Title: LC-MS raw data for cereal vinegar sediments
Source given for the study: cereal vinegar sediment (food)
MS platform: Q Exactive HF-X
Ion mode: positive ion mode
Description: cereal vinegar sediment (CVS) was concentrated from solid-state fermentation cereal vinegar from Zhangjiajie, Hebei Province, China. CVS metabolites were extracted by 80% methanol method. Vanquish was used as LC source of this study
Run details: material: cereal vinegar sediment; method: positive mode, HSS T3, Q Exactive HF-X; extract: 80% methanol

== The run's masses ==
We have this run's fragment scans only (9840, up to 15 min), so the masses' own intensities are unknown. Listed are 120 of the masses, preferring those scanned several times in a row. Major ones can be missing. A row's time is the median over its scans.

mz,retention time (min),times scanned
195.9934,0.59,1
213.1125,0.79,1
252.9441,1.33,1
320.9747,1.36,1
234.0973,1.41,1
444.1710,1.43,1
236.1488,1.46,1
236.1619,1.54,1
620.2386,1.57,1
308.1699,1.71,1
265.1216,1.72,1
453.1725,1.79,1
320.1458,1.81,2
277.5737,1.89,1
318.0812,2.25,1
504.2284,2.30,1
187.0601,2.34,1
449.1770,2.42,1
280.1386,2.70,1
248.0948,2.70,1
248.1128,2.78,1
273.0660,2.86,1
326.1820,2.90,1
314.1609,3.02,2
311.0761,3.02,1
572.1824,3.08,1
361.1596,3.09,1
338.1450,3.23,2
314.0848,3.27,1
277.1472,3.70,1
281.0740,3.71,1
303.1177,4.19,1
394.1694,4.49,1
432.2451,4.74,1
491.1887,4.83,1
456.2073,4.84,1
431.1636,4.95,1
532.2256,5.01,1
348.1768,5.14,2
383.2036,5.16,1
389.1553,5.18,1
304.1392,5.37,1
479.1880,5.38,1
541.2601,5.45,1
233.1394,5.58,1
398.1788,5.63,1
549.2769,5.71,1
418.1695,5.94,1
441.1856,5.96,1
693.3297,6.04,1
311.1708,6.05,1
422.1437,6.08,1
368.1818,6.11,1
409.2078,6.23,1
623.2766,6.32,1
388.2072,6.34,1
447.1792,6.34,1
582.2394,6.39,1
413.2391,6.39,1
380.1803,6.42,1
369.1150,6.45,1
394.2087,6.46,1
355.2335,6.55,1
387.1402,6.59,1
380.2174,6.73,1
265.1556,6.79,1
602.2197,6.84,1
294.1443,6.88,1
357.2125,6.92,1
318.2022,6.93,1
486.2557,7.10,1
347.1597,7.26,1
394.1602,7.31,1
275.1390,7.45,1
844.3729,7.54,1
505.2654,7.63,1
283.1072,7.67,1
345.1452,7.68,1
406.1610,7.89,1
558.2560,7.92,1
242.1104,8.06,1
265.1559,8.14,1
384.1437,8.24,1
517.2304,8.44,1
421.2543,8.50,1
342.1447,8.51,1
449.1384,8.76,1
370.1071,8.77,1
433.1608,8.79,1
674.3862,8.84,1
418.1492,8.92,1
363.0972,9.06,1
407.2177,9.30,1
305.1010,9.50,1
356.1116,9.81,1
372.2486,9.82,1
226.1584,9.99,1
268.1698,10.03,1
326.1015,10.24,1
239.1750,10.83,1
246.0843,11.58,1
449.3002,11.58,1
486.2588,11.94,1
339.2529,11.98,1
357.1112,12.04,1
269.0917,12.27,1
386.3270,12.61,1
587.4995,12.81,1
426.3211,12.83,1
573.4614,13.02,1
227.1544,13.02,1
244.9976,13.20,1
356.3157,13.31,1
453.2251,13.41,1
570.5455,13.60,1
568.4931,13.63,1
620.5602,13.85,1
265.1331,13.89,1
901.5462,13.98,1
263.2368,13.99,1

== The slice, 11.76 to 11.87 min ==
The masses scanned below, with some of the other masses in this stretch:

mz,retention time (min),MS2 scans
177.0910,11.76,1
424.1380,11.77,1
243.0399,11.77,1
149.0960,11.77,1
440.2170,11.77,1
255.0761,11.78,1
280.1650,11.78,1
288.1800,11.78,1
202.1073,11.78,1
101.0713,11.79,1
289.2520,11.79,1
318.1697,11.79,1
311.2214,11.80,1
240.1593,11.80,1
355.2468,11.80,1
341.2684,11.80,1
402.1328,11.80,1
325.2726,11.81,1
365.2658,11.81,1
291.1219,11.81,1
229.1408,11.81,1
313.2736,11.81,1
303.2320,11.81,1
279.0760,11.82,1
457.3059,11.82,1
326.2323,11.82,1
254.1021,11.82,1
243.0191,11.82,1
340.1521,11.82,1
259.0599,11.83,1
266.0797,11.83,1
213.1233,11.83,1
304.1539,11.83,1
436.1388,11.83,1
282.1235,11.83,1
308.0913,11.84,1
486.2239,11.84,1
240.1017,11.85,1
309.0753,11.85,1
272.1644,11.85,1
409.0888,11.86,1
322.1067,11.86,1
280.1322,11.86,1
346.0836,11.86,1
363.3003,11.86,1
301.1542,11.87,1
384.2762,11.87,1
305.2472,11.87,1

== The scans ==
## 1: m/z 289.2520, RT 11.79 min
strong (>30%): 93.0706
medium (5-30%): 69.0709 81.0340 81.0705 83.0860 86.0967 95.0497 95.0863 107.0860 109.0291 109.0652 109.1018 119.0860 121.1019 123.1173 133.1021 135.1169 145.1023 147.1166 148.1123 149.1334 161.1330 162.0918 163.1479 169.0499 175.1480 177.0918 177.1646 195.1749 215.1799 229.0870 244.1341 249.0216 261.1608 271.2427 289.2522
Composition C20H33O+; not identified further. (p = 1.00).
Annotated peaks:
- 69.0709: C5H9+
- 81.0340: C5H5O+
- 81.0705: C6H9+
- 83.0860: C6H11+
- 93.0706: C7H9+
- 95.0497: C6H7O+
- 95.0863: C7H11+
- 107.0860: C8H11+
- 109.0652: C7H9O+
- 109.1018: C8H13+
- 119.0860: C9H11+
- 121.1019: C9H13+
- 123.1173: C9H15+
- 133.1021: C10H13+
- 135.1169: C10H15+
- 145.1023: C11H13+
- 147.1166: C11H15+
- 149.1334: C11H17+
- 161.1330: C12H17+
- 163.1479: C12H19+
- 175.1480: C13H19+
- 177.1646: C13H21+
- 195.1749: C13H23O+
- 215.1799: C16H23+
- 271.2427: C20H31+
- 289.2522: C20H33O+ precursor

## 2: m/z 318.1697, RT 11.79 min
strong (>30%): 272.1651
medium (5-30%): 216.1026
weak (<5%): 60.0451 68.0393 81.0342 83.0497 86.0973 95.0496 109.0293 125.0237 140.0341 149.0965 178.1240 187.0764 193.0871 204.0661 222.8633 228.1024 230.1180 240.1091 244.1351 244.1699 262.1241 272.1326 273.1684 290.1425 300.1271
Composition C18H24NO4+; not identified further. (p = 0.99).
Annotated peaks:
- 216.1026: C13H14NO2+
- 272.1651: C17H22NO2+

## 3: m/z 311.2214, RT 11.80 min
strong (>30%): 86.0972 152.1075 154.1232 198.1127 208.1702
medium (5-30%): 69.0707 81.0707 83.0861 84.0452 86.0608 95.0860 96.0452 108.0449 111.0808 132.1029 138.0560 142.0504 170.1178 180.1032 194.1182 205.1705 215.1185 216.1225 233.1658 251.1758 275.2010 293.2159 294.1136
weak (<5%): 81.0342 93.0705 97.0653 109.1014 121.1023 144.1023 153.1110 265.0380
Low-mass fragments fit 132.1029 C6H14NO2+, 111.0808 C7H11O+, 108.0449 C6H6NO+, 96.0452 C5H6NO+, 95.0860 C7H11+, 86.0972 C5H12N+, 86.0608 C4H8NO+, 84.0452 C4H6NO+, 83.0861 C6H11+, 81.0707 C6H9+, 69.0707 C5H9+. No confident formula. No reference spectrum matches.

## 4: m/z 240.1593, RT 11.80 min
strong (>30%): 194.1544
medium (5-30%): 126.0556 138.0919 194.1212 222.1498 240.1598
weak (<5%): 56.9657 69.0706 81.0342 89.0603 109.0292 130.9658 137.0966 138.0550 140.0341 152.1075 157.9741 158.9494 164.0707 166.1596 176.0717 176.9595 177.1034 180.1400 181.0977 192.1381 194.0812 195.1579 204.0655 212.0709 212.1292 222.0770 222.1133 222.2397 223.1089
C13H22NO3+; most likely C13H21NO3 as [M+H]+. No structure assigned. (p = 0.85). Class: Carboxylic acids and derivatives.
Annotated peaks:
- 126.0556: C6H8NO2+
- 138.0919: C8H12NO+
- 194.1544: C12H20NO+
- 222.1498: C13H20NO2+
- 240.1598: C13H22NO3+ precursor

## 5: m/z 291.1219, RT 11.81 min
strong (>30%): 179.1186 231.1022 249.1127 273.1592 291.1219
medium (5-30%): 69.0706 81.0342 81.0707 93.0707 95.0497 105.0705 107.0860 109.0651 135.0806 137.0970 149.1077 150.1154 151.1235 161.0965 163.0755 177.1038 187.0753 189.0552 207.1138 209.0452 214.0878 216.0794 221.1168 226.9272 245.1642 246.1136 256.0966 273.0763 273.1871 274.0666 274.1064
Precursor loses C2H2O to 249.1127, C2H4O2 to 231.1022. Low-mass fragments fit 151.1235 C9H15N2+, 149.1077 C9H13N2+, 137.0970 C9H13O+, 135.0806 C9H11O+, 109.0651 C7H9O+, 107.0860 C8H11+, 105.0705 C8H9+, 95.0497 C6H7O+, 93.0707 C7H9+, 81.0707 C6H9+, 81.0342 C5H5O+, 69.0706 C5H9+. No confident formula. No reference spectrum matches.

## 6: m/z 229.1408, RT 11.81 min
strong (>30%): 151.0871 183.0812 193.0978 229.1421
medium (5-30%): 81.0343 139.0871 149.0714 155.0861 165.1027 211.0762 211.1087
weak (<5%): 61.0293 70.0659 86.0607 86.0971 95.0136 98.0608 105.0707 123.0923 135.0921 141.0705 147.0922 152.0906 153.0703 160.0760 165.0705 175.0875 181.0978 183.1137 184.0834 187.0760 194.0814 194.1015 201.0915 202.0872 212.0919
Low-mass fragments fit 135.0921 C8H11N2+. No confident formula. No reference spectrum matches.

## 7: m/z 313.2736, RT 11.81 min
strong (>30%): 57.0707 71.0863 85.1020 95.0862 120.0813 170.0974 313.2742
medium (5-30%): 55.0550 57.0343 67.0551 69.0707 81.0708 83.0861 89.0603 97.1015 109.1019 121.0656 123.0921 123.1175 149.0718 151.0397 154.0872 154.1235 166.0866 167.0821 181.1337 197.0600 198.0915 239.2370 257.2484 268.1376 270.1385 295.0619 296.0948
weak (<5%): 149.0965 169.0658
Low-mass fragments fit 123.1175 C9H15+, 109.1019 C8H13+, 97.1015 C7H13+, 95.0862 C7H11+, 89.0603 C4H9O2+, 85.1020 C6H13+, 83.0861 C6H11+, 71.0863 C5H11+, 69.0707 C5H9+, 67.0551 C5H7+, 55.0550 C4H7+. No confident formula. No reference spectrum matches.

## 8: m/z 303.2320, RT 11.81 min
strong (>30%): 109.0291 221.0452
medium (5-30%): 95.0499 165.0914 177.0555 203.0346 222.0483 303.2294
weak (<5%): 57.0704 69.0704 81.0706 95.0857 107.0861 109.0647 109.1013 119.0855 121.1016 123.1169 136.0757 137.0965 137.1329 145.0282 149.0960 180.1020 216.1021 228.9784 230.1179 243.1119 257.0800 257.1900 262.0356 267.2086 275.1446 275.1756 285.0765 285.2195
Tentative composition C20H31O2+. Another ion of the same compound would help confirm this. Some main peaks are unassigned, so the spectrum may be mixed.

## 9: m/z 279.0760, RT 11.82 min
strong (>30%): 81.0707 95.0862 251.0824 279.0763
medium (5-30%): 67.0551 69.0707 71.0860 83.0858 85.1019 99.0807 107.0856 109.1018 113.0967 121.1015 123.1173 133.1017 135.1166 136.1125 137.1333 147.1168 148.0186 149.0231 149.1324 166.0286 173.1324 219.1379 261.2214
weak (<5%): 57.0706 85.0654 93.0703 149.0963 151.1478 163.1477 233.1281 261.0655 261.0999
Precursor loses CO to 251.0824. Low-mass fragments fit 113.0967 C7H13O+, 99.0807 C6H11O+, 95.0862 C7H11+, 85.1019 C6H13+, 83.0858 C6H11+, 81.0707 C6H9+, 71.0860 C5H11+, 69.0707 C5H9+, 67.0551 C5H7+. Formula candidates: C12H17NaO4P+ 0.09. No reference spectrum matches.

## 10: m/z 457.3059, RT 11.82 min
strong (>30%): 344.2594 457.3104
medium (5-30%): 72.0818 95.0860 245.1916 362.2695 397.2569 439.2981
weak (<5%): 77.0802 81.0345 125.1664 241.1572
Tentative composition C27H41N2O4+. (p = 0.69).
Annotated peaks:
- 72.0818: C4H10N+
- 81.0345: C5H5O+
- 95.0860: C7H11+
- 245.1916: C17H25O+
- 344.2594: C22H34NO2+
- 362.2695: C22H36NO3+
- 439.2981: C27H39N2O3+
- 457.3104: C27H41N2O4+ precursor
Chance of each structure for C27H40N2O4 [M+H]+:
- 0.32 CC(C(=O)N1CCCC1)C1CCC2(C)CCC(NC(=O)COc3ccccc3)C(C)C2C1O
- 0.06 COc1ccc(C(=O)NC2CCC3(C)CCC(C(C)C(=O)N4CCCC4)C(O)C3C2C)cc1
- 0.62 something else

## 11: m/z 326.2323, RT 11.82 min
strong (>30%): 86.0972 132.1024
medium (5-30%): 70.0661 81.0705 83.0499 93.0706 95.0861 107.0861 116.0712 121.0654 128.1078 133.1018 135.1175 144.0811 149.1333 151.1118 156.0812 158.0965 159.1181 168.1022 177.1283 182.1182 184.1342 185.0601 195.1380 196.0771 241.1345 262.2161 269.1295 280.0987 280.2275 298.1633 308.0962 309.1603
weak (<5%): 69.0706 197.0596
C18H32NO4+; most likely C18H31NO4 as [M+H]+. No structure assigned. (p = 0.86). Class: Carboxylic acids and derivatives.
Annotated peaks:
- 69.0706: C5H9+
- 70.0661: C4H8N+
- 81.0705: C6H9+
- 83.0499: C5H7O+
- 86.0972: C5H12N+
- 93.0706: C7H9+
- 95.0861: C7H11+
- 107.0861: C8H11+
- 116.0712: C5H10NO2+
- 121.0654: C8H9O+
- 128.1078: C7H14NO+
- 132.1024: C6H14NO2+
- 133.1018: C10H13+
- 135.1175: C10H15+
- 144.0811: C10H10N+
- 149.1333: C11H17+
- 151.1118: C10H15O+
- 156.0812: C11H10N+
- 158.0965: C11H12N+
- 159.1181: C12H15+
- 168.1022: C9H14NO2+
- 177.1283: C12H17O+
- 182.1182: C10H16NO2+
- 184.1342: C10H18NO2+
- 195.1380: C12H19O2+
- 280.2275: C17H30NO2+

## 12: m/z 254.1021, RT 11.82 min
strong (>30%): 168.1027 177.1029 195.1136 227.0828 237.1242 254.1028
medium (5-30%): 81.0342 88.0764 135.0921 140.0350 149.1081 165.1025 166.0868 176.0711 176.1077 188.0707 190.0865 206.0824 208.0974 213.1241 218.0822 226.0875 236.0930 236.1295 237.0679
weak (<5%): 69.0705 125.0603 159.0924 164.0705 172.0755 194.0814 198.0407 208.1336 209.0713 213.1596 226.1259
Tentative composition C12H16NO5+. Another ion of the same compound would help confirm this.

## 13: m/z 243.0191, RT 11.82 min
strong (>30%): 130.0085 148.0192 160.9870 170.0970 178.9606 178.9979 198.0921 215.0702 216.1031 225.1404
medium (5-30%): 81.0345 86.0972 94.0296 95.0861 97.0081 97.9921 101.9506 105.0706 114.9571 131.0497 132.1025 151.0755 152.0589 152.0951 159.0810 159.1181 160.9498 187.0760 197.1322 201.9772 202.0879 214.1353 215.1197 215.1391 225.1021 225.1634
Low-mass fragments fit 94.0296 C5H4NO+. No confident formula. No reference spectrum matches.

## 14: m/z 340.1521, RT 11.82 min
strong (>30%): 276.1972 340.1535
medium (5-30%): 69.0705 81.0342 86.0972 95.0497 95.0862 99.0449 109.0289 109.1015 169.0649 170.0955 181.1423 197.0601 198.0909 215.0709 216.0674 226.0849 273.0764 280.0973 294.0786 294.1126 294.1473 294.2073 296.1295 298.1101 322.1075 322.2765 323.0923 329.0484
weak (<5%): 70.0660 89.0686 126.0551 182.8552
Composition C18H23NNaO4+; not identified further. Another ion of the same compound would help confirm this.

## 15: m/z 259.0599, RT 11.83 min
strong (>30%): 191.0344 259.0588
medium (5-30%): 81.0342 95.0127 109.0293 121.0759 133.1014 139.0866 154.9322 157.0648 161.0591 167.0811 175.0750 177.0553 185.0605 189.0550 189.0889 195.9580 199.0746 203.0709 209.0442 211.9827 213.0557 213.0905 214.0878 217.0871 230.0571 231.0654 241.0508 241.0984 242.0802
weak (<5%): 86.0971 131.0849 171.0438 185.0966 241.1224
Precursor loses H2O to 241.0508, CO to 231.0654, CH2O2 to 213.0557, C2H2O3 to 185.0605. Low-mass fragments fit 109.0293 C6H5O2+, 95.0127 C5H3O2+, 81.0342 C5H5O+. No confident formula. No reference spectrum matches.

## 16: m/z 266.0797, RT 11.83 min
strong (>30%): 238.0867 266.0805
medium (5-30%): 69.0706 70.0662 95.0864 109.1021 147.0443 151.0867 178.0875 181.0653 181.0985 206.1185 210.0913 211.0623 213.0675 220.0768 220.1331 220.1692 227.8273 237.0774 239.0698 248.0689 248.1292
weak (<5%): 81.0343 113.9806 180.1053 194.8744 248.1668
Tentative composition C14H13NNaO3+. Another ion of the same compound would help confirm this.

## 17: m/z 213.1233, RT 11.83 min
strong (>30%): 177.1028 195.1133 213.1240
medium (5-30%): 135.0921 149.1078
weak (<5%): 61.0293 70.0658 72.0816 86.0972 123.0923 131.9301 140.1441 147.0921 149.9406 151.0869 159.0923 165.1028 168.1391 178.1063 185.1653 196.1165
C10H17N2O3+; most likely C10H16N2O3 as [M+H]+. No structure assigned. (p = 0.99). Class: Diazines.
Annotated peaks:
- 135.0921: C8H11N2+
- 149.1078: C9H13N2+
- 151.0869: C8H11N2O+
- 165.1028: C9H13N2O+
- 177.1028: C10H13N2O+
- 195.1133: C10H15N2O2+
- 213.1240: C10H17N2O3+ precursor
Chance of each structure for C10H16N2O3 [M+H]+:
- 0.08 Cc1cnc(C)c(CC(O)C(O)CO)n1 (in silico)
- 0.07 4-(5,6-dimethylpyrazin-2-yl)butane-1,2,3-triol, Cc1ncc(CC(O)C(O)CO)nc1C
- 0.04 Cc1cnc(CC(O)C(O)CO)c(C)n1 (in silico)
- 0.81 something else

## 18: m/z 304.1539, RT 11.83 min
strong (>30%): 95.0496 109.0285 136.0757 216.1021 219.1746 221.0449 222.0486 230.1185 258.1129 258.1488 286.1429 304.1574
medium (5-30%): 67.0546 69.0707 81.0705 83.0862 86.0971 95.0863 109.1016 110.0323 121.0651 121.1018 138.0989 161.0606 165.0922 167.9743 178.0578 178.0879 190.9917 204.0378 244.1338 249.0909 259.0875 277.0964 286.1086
Tentative composition C17H22NO4+. (p = 0.65).
Annotated peaks:
- 67.0546: C5H7+
- 69.0707: C5H9+
- 81.0705: C6H9+
- 83.0862: C6H11+
- 86.0971: C5H12N+
- 95.0496: C6H7O+
- 95.0863: C7H11+
- 109.0285: C6H5O2+
- 109.1016: C8H13+
- 121.0651: C8H9O+
- 121.1018: C9H13+
- 136.0757: C8H10NO+
- 161.0606: C10H9O2+
- 165.0922: C10H13O2+
- 178.0879: C10H12NO2+
- 216.1021: C13H14NO2+
- 230.1185: C14H16NO2+
- 244.1338: C15H18NO2+
- 258.1129: C15H16NO3+
- 304.1574: C17H22NO4+ precursor

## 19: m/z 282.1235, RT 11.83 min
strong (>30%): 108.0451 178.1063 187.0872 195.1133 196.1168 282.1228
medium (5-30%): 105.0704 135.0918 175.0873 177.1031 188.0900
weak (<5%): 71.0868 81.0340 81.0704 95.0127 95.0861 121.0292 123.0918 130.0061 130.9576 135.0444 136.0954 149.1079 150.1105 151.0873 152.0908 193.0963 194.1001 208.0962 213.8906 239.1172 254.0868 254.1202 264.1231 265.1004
Tentative composition C16H16N3O2+. (p = 0.65).
Annotated peaks:
- 105.0704: C8H9+
- 108.0451: C6H6NO+
- 135.0918: C8H11N2+
- 175.0873: C10H11N2O+
- 177.1031: C10H13N2O+
- 187.0872: C11H11N2O+
- 282.1228: C16H16N3O2+ precursor

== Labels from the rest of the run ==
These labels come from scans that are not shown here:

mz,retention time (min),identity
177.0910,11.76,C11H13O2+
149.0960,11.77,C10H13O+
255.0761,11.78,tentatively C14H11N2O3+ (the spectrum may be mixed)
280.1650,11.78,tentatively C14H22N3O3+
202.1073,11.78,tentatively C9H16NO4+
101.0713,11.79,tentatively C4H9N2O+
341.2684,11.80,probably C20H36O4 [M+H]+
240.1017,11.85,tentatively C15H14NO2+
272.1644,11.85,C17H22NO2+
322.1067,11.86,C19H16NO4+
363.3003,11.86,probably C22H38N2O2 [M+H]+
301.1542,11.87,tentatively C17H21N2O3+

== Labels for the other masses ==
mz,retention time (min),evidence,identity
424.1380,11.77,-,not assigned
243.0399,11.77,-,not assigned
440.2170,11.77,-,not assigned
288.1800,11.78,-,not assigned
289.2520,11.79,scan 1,C20H33O+
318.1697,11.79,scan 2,C18H24NO4+
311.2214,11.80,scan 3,not assigned
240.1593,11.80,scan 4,probably C13H21NO3 [M+H]+
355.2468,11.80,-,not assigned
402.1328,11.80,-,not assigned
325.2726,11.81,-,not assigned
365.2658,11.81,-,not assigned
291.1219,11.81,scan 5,not assigned
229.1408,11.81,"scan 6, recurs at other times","not assigned (perhaps background, or a peak's tail)"
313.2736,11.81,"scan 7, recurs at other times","not assigned (perhaps background, or a peak's tail)"
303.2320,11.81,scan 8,tentatively C20H31O2+ (the spectrum may be mixed)
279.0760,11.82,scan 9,not assigned
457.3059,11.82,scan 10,tentatively C27H41N2O4+
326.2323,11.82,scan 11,probably C18H31NO4 [M+H]+
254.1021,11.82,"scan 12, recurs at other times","tentatively C12H16NO5+ (perhaps background, or a peak's tail)"
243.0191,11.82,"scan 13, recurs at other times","not assigned (perhaps background, or a peak's tail)"
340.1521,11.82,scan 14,probably C18H23NNaO4+
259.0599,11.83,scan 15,not assigned
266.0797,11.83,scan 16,tentatively C14H13NNaO3+
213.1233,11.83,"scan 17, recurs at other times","probably C10H16N2O3 [M+H]+ (perhaps background, or a peak's tail)"
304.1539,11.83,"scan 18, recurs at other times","tentatively C17H22NO4+ (perhaps background, or a peak's tail)"
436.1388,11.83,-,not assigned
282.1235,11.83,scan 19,tentatively C16H16N3O2+
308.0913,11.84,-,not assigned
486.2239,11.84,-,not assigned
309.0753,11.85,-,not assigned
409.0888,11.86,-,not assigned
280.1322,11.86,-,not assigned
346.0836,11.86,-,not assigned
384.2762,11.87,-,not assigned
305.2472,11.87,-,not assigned